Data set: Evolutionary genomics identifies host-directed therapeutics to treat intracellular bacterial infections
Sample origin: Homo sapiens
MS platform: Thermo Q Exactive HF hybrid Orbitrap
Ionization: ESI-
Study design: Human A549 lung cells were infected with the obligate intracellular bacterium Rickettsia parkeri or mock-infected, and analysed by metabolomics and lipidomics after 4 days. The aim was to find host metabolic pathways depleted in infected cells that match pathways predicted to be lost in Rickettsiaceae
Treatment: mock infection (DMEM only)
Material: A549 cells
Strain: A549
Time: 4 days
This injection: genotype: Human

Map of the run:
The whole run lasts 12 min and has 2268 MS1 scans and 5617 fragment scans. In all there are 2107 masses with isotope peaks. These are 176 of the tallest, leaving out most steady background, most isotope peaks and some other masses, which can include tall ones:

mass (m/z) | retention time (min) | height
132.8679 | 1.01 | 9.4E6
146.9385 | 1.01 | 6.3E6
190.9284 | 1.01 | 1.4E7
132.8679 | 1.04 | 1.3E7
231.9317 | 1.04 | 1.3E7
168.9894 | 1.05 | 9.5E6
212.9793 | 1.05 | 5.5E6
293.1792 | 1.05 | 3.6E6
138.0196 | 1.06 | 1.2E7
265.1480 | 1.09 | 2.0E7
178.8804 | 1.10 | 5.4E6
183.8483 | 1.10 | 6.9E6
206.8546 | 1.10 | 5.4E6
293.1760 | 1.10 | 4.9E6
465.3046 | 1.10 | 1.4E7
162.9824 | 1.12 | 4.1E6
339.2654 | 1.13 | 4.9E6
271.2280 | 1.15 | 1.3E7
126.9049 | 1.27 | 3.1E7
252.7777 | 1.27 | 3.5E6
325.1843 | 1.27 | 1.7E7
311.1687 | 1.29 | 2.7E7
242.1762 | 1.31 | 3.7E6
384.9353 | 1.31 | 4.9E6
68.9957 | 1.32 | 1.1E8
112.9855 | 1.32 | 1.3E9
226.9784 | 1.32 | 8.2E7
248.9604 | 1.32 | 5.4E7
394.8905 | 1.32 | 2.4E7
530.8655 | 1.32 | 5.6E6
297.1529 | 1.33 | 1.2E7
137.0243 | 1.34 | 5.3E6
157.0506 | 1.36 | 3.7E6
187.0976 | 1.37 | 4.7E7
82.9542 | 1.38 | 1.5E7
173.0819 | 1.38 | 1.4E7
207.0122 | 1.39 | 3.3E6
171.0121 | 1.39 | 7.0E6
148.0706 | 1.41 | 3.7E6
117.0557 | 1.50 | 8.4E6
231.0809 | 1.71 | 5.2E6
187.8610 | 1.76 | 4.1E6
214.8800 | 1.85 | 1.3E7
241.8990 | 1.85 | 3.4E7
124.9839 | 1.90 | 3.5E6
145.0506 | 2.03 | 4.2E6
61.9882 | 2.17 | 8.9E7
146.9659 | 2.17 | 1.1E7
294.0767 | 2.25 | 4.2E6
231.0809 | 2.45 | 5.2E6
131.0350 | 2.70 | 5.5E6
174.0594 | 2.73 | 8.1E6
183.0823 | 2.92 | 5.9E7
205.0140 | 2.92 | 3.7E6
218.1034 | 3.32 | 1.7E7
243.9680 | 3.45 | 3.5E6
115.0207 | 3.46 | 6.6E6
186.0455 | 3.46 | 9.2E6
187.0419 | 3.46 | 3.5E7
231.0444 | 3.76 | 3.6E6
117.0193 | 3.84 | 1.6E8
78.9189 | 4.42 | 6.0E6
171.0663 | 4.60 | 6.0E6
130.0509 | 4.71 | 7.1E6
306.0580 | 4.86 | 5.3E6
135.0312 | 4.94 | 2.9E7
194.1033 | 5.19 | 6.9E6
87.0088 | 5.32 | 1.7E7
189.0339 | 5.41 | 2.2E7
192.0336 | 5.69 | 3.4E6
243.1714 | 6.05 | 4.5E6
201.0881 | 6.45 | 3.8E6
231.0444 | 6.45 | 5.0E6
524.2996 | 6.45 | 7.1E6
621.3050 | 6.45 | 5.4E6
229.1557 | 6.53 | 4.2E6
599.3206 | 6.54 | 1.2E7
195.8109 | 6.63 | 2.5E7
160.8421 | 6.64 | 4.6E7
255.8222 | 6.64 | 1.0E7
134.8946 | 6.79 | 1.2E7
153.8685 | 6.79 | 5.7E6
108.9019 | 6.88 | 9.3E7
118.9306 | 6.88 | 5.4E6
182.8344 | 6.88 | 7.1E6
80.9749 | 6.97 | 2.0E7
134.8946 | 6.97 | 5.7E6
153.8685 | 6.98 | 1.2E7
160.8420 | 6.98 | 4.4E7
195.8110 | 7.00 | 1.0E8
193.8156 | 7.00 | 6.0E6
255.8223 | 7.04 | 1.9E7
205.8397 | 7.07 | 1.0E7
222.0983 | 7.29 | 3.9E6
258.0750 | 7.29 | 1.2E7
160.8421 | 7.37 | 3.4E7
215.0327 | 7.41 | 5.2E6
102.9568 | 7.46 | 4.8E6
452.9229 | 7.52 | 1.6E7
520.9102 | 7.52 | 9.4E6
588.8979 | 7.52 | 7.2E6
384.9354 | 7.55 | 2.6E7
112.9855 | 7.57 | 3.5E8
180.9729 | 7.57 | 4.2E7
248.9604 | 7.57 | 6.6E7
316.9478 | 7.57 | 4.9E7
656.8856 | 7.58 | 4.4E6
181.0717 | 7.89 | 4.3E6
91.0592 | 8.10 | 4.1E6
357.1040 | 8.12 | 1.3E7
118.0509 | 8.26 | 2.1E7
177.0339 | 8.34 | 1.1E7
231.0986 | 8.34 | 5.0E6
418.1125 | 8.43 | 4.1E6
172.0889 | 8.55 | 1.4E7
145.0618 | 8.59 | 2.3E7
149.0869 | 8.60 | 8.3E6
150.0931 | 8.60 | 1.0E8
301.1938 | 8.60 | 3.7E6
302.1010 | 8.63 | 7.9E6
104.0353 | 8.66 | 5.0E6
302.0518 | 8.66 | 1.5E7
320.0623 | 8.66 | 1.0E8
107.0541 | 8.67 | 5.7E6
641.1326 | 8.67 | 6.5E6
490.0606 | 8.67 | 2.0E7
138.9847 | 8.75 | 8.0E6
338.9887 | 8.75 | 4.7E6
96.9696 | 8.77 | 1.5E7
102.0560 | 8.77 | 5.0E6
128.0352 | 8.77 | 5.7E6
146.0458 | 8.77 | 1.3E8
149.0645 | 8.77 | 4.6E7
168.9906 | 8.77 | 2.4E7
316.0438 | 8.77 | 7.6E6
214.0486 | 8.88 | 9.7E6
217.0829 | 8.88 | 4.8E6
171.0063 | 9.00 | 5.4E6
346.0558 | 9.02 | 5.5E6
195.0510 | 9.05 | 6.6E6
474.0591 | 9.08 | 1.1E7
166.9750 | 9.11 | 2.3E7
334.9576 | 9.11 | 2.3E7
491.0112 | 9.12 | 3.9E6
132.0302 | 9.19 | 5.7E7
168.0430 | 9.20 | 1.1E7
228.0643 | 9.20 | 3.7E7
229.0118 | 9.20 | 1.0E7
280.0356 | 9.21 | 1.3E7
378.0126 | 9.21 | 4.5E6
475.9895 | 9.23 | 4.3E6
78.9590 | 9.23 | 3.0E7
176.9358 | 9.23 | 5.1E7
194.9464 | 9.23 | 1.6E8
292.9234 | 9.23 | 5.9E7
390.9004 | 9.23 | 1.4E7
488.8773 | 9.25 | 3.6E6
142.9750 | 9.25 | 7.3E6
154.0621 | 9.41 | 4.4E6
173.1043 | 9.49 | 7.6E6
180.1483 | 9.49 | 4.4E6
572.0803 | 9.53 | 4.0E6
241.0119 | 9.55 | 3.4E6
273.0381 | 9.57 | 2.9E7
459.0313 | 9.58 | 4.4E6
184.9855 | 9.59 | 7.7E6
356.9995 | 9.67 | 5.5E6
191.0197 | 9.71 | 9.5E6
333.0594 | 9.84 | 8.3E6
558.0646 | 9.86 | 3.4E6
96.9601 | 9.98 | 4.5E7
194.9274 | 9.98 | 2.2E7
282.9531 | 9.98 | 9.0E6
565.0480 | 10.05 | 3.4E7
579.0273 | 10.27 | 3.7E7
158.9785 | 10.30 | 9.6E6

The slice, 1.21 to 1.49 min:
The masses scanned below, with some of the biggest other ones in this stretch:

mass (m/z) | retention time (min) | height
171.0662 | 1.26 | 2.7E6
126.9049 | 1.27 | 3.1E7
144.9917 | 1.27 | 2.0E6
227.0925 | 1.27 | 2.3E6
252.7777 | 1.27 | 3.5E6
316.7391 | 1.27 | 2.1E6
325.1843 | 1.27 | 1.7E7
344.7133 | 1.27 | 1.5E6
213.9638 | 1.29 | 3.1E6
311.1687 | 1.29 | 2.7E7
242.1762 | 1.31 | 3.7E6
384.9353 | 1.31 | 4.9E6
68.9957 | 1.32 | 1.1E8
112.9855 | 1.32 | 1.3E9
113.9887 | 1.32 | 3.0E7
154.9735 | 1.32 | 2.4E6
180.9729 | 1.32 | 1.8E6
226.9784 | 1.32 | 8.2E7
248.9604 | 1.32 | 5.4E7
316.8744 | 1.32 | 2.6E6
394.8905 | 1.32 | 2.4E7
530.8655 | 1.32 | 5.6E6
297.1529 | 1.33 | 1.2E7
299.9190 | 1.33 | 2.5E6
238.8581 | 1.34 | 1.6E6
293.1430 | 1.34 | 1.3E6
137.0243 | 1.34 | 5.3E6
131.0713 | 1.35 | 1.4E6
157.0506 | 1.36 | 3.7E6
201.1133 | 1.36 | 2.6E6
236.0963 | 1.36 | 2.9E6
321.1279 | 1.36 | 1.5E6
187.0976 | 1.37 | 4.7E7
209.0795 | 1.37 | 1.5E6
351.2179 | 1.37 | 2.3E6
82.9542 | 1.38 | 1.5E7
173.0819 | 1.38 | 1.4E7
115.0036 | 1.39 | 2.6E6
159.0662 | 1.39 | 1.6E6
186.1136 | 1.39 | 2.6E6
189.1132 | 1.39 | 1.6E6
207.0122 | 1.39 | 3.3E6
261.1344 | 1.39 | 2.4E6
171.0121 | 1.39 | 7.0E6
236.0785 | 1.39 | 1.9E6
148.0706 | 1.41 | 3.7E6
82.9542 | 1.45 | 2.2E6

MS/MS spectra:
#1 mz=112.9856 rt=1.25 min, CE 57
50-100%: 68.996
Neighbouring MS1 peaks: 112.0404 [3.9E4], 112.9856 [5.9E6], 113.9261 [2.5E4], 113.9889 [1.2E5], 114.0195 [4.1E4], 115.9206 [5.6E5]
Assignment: [M-H]- of C2HF3O2, probably Trifluoroacetic acid, O=C(O)C(F)(F)F. Likely class: Carboxylic acids and derivatives.
Ranked candidates for C2HF3O2 [M-H]-: Trifluoroacetic acid, O=C(O)C(F)(F)F, p=0.72; 2,2-difluoro-2-hydroxyacetyl fluoride, O=C(F)C(O)(F)F, p=0.06; 3,3,4-trifluorodioxetane, FC1OOC1(F)F, p=0.03; none of these, p=0.19
Peak assignments: 68.996: CF3- (loss of CO2)

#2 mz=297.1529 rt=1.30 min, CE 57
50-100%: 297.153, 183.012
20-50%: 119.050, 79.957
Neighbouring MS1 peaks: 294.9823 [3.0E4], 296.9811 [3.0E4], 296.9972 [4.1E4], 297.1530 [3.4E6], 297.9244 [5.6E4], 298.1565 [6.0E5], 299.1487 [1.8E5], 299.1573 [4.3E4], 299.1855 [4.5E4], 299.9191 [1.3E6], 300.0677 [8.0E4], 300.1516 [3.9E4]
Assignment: [M-H]- of C16H26O3S; a weak lead is 4-decan-3-ylbenzenesulfonic acid, CCCCCCCC(CC)c1ccc(S(=O)(=O)O)cc1 or something close to it. Likely class: Benzene and substituted derivatives.
Ranked candidates for C16H26O3S [M-H]-: 4-decan-3-ylbenzenesulfonic acid, CCCCCCCC(CC)c1ccc(S(=O)(=O)O)cc1, p=0.26; 4-decan-5-ylbenzenesulfonic acid, CCCCCC(CCCC)c1ccc(S(=O)(=O)O)cc1, p=0.13; C10-LAS, CCCCCCC(CCC)c1ccc(S(=O)(=O)O)cc1, p=0.10; 4-decan-2-ylbenzenesulfonic acid, CCCCCCCCC(C)c1ccc(S(=O)(=O)O)cc1, p=0.09; none of these, p=0.42
Peak assignments: 119.050: C8H7O- (loss of C8H18O2S); 183.012: C8H7O3S- (loss of C8H18); 297.153: precursor

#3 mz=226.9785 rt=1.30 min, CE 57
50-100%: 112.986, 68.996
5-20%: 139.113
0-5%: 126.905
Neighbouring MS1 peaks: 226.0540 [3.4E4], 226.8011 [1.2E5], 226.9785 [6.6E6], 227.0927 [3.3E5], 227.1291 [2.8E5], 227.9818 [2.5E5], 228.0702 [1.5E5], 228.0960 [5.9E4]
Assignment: Comes out with scan 1, and the two masses fit one molecule, C2HF3O2, as [M-H]- there and [2M-H]- here. So this ion is probably C4HF6O4-.
Peak assignments: 68.996: CF3- (loss of C3HF3O4); 112.986: C2F3O2- (loss of C2HF3O2)

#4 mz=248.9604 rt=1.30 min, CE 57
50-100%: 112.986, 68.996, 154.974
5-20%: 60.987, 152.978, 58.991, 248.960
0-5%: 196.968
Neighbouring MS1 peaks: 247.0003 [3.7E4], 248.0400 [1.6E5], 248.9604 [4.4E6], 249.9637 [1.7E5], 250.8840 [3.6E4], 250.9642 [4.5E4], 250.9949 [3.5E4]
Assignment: Appears at about the same time as scan 1, and the two masses fit one molecule, C2HF3O2, as [M-H]- there and [2M+Na-2H]- here. So this ion is probably C4F6NaO4-.
Peak assignments: 68.996: CF3- (loss of C3F3NaO4); 112.986: C2F3O2- (loss of C2F3NaO2); 154.974: C2F4NaO2- (loss of C2F2O2); 248.960: precursor

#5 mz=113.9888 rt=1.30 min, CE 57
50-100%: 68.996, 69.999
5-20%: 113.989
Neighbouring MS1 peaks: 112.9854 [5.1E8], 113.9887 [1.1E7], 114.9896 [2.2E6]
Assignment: [M-H]- of C2HF3O2; best candidate, uncertain: Trifluoroacetic acid, O=C(O)C(F)(F)F. The selected precursor is its M+1 isotope peak.

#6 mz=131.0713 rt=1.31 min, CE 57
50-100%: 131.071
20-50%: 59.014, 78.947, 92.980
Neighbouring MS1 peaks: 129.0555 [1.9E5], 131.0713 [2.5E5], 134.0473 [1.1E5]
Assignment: The ion is C6H11O3-.

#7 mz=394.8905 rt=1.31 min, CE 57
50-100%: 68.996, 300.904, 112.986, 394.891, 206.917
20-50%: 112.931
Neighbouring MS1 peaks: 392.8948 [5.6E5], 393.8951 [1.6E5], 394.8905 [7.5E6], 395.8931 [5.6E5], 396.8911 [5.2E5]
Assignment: Likely inorganic or metal-containing ion.

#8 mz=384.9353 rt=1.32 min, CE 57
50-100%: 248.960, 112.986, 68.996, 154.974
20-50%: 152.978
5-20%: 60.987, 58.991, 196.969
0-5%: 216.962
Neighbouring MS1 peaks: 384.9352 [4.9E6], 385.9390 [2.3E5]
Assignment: Likely inorganic or metal-containing ion.

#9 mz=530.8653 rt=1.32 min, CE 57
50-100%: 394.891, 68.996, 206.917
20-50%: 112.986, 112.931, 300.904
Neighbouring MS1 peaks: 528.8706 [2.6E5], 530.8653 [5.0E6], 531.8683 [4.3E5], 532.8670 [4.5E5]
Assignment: Likely inorganic or metal-containing ion.

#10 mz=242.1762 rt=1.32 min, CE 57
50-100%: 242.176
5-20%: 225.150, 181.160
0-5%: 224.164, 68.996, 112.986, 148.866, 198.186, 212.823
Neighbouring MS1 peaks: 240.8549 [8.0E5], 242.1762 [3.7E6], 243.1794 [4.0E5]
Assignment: Likely formula C13H25NO3 ([M-H]-, ion C13H24NO3-). Likely class: Fatty Acyls.
Ranked candidates for C13H25NO3 [M-H]-: 13-amino-13-oxotridecanoic acid, NC(=O)CCCCCCCCCCCC(=O)O (in silico), p=0.17; none of these, p=0.83
Peak assignments: 181.160: C12H21O- (loss of CH3NO2); 198.186: C12H24NO- (loss of CO2); 225.150: C13H21O3- (loss of NH3); 242.176: precursor

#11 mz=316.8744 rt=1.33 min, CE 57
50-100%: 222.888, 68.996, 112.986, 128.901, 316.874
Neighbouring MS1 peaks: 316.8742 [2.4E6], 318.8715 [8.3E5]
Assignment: Likely inorganic or metal-containing ion.

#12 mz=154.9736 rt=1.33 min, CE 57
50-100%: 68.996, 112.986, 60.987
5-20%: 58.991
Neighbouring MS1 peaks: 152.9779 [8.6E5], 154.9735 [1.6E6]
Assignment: Likely inorganic or metal-containing ion. This scan alone may not settle the call.

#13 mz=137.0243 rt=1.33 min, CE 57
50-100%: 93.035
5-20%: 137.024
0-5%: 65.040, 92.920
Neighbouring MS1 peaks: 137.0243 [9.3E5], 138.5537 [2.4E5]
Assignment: Likely formula C7H6O3 ([M-H]-, ion C7H5O3-).
Ranked candidates for C7H6O3 [M-H]-: Salicylic acid, O=C(O)c1ccccc1O, p=0.49; 4-Hydroxybenzoic acid, O=C(O)c1ccc(O)cc1, p=0.18; none of these, p=0.33
Peak assignments: 93.035: C6H5O- (loss of CO2); 137.024: precursor

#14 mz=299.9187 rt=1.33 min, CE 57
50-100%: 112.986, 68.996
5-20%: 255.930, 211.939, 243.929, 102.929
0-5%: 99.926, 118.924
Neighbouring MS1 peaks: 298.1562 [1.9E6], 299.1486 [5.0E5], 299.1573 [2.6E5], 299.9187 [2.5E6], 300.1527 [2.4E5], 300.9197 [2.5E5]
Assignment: Likely inorganic or metal-containing ion.

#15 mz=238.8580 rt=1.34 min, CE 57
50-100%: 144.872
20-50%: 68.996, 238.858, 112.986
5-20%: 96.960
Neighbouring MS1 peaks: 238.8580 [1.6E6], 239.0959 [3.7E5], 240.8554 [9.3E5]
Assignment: Likely inorganic or metal-containing ion.

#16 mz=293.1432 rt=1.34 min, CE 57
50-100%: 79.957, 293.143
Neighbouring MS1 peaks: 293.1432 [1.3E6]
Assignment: Likely formula C13H26O5S ([M-H]-, ion C13H25O5S-).
Ranked candidates for C13H26O5S [M-H]-: 1-methoxy-1-oxododecane-2-sulfonic acid, CCCCCCCCCCC(C(=O)OC)S(=O)(=O)O, p=0.22; 12-methoxy-12-oxododecane-4-sulfonic acid, CCCC(CCCCCCCC(=O)OC)S(=O)(=O)O, p=0.09; 12-methoxy-12-oxododecane-5-sulfonic acid, CCCCC(CCCCCCC(=O)OC)S(=O)(=O)O, p=0.04; CCCCOC1OC(CS(=O)(=O)O)C(C)C(C)C1C, p=0.03; none of these, p=0.62

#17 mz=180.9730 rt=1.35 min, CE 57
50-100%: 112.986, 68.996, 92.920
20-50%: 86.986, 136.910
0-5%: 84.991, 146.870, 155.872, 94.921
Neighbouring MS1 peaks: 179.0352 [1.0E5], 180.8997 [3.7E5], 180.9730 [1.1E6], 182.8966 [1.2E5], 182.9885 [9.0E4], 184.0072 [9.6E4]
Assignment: Appears at about the same time as scan 1, and together they fit one molecule, C2HF3O2, as [M-H]- there and [M-H+HCOONa]- here. Going by this scan only: Likely inorganic or metal-containing ion.

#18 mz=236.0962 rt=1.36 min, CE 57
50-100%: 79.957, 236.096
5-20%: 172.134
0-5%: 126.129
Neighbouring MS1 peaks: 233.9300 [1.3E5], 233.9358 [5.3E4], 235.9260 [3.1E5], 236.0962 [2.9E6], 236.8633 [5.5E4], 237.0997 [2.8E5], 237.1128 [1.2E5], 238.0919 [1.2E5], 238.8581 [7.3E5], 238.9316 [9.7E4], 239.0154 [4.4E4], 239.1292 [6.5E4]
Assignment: Likely formula C9H19NO4S ([M-H]-, ion C9H18NO4S-).
Ranked candidates for C9H19NO4S [M-H]-: (dibutylamino)-oxomethanesulfonic acid, CCCCN(CCCC)C(=O)S(=O)(=O)O, p=0.11; none of these, p=0.89
Peak assignments: 172.134: C9H18NO2- (loss of O2S); 236.096: precursor

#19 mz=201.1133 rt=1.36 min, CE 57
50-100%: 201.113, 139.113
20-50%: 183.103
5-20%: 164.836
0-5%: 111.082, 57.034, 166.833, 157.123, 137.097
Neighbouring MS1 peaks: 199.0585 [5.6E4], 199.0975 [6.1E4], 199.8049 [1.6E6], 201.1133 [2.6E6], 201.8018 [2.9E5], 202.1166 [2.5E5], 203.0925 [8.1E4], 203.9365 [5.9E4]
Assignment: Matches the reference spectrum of Sebacic acid. Formula C10H18O4, ion [M-H]-, structure O=C(O)CCCCCCCCC(=O)O. Belongs to Lipids and lipid-like molecules / Fatty Acyls.
Peak assignments: 57.034: C3H5O- (loss of C7H12O3); 111.082: C7H11O- (loss of C3H6O3); 137.097: C9H13O- (loss of CH2O2 + H2O); 139.113: C9H15O- (loss of CH2O3); 157.123: C9H17O2- (loss of CO2); 183.103: C10H15O3- (loss of H2O); 201.113: precursor

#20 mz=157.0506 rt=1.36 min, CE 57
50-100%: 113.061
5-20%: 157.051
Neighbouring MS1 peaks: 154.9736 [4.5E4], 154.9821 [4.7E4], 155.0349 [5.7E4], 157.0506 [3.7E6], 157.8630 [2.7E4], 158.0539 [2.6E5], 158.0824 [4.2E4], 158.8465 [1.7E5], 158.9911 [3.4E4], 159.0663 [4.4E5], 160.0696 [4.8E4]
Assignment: Likely formula C7H10O4 ([M-H]-, ion C7H9O4-). This scan alone may not settle the call.
Peak assignments: 113.061: C6H9O2- (loss of CO2); 157.051: precursor

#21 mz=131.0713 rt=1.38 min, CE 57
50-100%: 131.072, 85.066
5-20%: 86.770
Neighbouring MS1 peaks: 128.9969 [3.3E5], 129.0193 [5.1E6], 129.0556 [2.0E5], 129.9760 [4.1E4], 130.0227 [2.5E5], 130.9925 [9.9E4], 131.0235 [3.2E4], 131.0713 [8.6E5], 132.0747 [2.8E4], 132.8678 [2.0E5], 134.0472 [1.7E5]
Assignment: The ion is C6H11O3-. This scan alone may not settle the call.
Peak assignments: 85.066: C5H9O- (loss of CH2O2); 131.072: precursor

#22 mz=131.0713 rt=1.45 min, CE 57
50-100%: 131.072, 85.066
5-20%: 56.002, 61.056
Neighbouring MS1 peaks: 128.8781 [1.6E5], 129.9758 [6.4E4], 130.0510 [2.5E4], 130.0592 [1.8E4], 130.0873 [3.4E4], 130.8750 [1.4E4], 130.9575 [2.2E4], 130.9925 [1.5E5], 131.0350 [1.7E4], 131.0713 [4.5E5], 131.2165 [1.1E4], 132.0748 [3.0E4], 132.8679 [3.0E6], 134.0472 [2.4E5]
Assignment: The ion is C6H11O3-.
Peak assignments: 85.066: C5H9O- (loss of CH2O2); 131.072: precursor

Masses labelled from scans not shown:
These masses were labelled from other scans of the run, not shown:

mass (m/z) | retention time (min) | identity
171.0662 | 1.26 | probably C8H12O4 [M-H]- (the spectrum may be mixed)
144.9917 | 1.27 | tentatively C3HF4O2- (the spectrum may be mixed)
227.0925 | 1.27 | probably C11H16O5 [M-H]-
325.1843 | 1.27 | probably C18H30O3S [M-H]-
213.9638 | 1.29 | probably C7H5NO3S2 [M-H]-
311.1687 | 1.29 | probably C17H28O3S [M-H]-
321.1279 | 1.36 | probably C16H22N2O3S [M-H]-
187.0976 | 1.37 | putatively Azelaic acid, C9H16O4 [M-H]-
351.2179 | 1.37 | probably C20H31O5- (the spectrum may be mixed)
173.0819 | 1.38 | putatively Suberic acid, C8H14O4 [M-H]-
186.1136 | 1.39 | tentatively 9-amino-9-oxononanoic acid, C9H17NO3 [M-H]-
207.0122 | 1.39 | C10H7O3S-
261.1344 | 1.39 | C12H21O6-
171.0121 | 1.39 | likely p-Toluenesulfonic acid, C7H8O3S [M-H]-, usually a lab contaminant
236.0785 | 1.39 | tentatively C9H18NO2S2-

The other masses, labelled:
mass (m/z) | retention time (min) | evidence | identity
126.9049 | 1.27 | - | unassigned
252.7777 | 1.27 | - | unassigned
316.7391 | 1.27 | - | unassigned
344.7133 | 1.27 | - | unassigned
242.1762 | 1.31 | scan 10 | probably C13H25NO3 [M-H]-
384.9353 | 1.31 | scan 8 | probably an inorganic or metal-containing ion
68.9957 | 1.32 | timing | probably an in-source fragment of the molecule that gives 112.9855 (likely Trifluoroacetic acid), usually a lab contaminant
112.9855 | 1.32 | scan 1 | likely Trifluoroacetic acid, C2HF3O2 [M-H]-, usually a lab contaminant
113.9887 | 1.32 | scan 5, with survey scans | probably an isotope peak of 112.9855
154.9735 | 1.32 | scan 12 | probably an inorganic or metal-containing ion
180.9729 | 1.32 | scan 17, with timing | probably [M-H+HCOONa]- of the molecule that gives 112.9855 (likely Trifluoroacetic acid), usually a lab contaminant
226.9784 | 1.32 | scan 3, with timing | probably [2M-H]- of the molecule that gives 112.9855 (likely Trifluoroacetic acid), usually a lab contaminant
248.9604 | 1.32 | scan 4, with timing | probably [2M+Na-2H]- of the molecule that gives 112.9855 (likely Trifluoroacetic acid), usually a lab contaminant
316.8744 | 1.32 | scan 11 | probably an inorganic or metal-containing ion
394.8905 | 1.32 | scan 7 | probably an inorganic or metal-containing ion
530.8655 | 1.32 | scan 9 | probably an inorganic or metal-containing ion
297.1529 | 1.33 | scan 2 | tentatively 4-decan-3-ylbenzenesulfonic acid or an isomer, C16H26O3S [M-H]-, usually a lab contaminant
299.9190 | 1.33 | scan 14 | probably an inorganic or metal-containing ion
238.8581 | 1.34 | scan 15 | probably an inorganic or metal-containing ion
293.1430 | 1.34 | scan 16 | probably C13H26O5S [M-H]-
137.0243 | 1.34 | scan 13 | probably C7H6O3 [M-H]-
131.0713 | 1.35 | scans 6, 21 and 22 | probably C6H11O3-
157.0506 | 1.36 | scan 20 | probably C7H10O4 [M-H]-
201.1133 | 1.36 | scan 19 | putatively Sebacic acid, C10H18O4 [M-H]-
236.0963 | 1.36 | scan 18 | probably C9H19NO4S [M-H]-
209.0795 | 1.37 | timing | probably [M+Na-2H]- of the molecule that gives 187.0976 (putatively Azelaic acid)
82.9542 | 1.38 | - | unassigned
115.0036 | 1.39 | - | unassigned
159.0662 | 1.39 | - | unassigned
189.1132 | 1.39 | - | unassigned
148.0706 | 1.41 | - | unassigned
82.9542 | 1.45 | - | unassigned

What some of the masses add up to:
- At 1.32 min, 5 masses probably come from one molecule, likely Trifluoroacetic acid (C2HF3O2), usually a lab contaminant: 112.9855 [M-H]-, 180.9729 [M-H+HCOONa]-, 226.9784 [2M-H]-, 248.9604 [2M+Na-2H]- and 68.9957 fragment.
- At 1.37 min, 2 masses probably come from one molecule, putatively Azelaic acid (C9H16O4): 187.0976 [M-H]- and 209.0795 [M+Na-2H]-.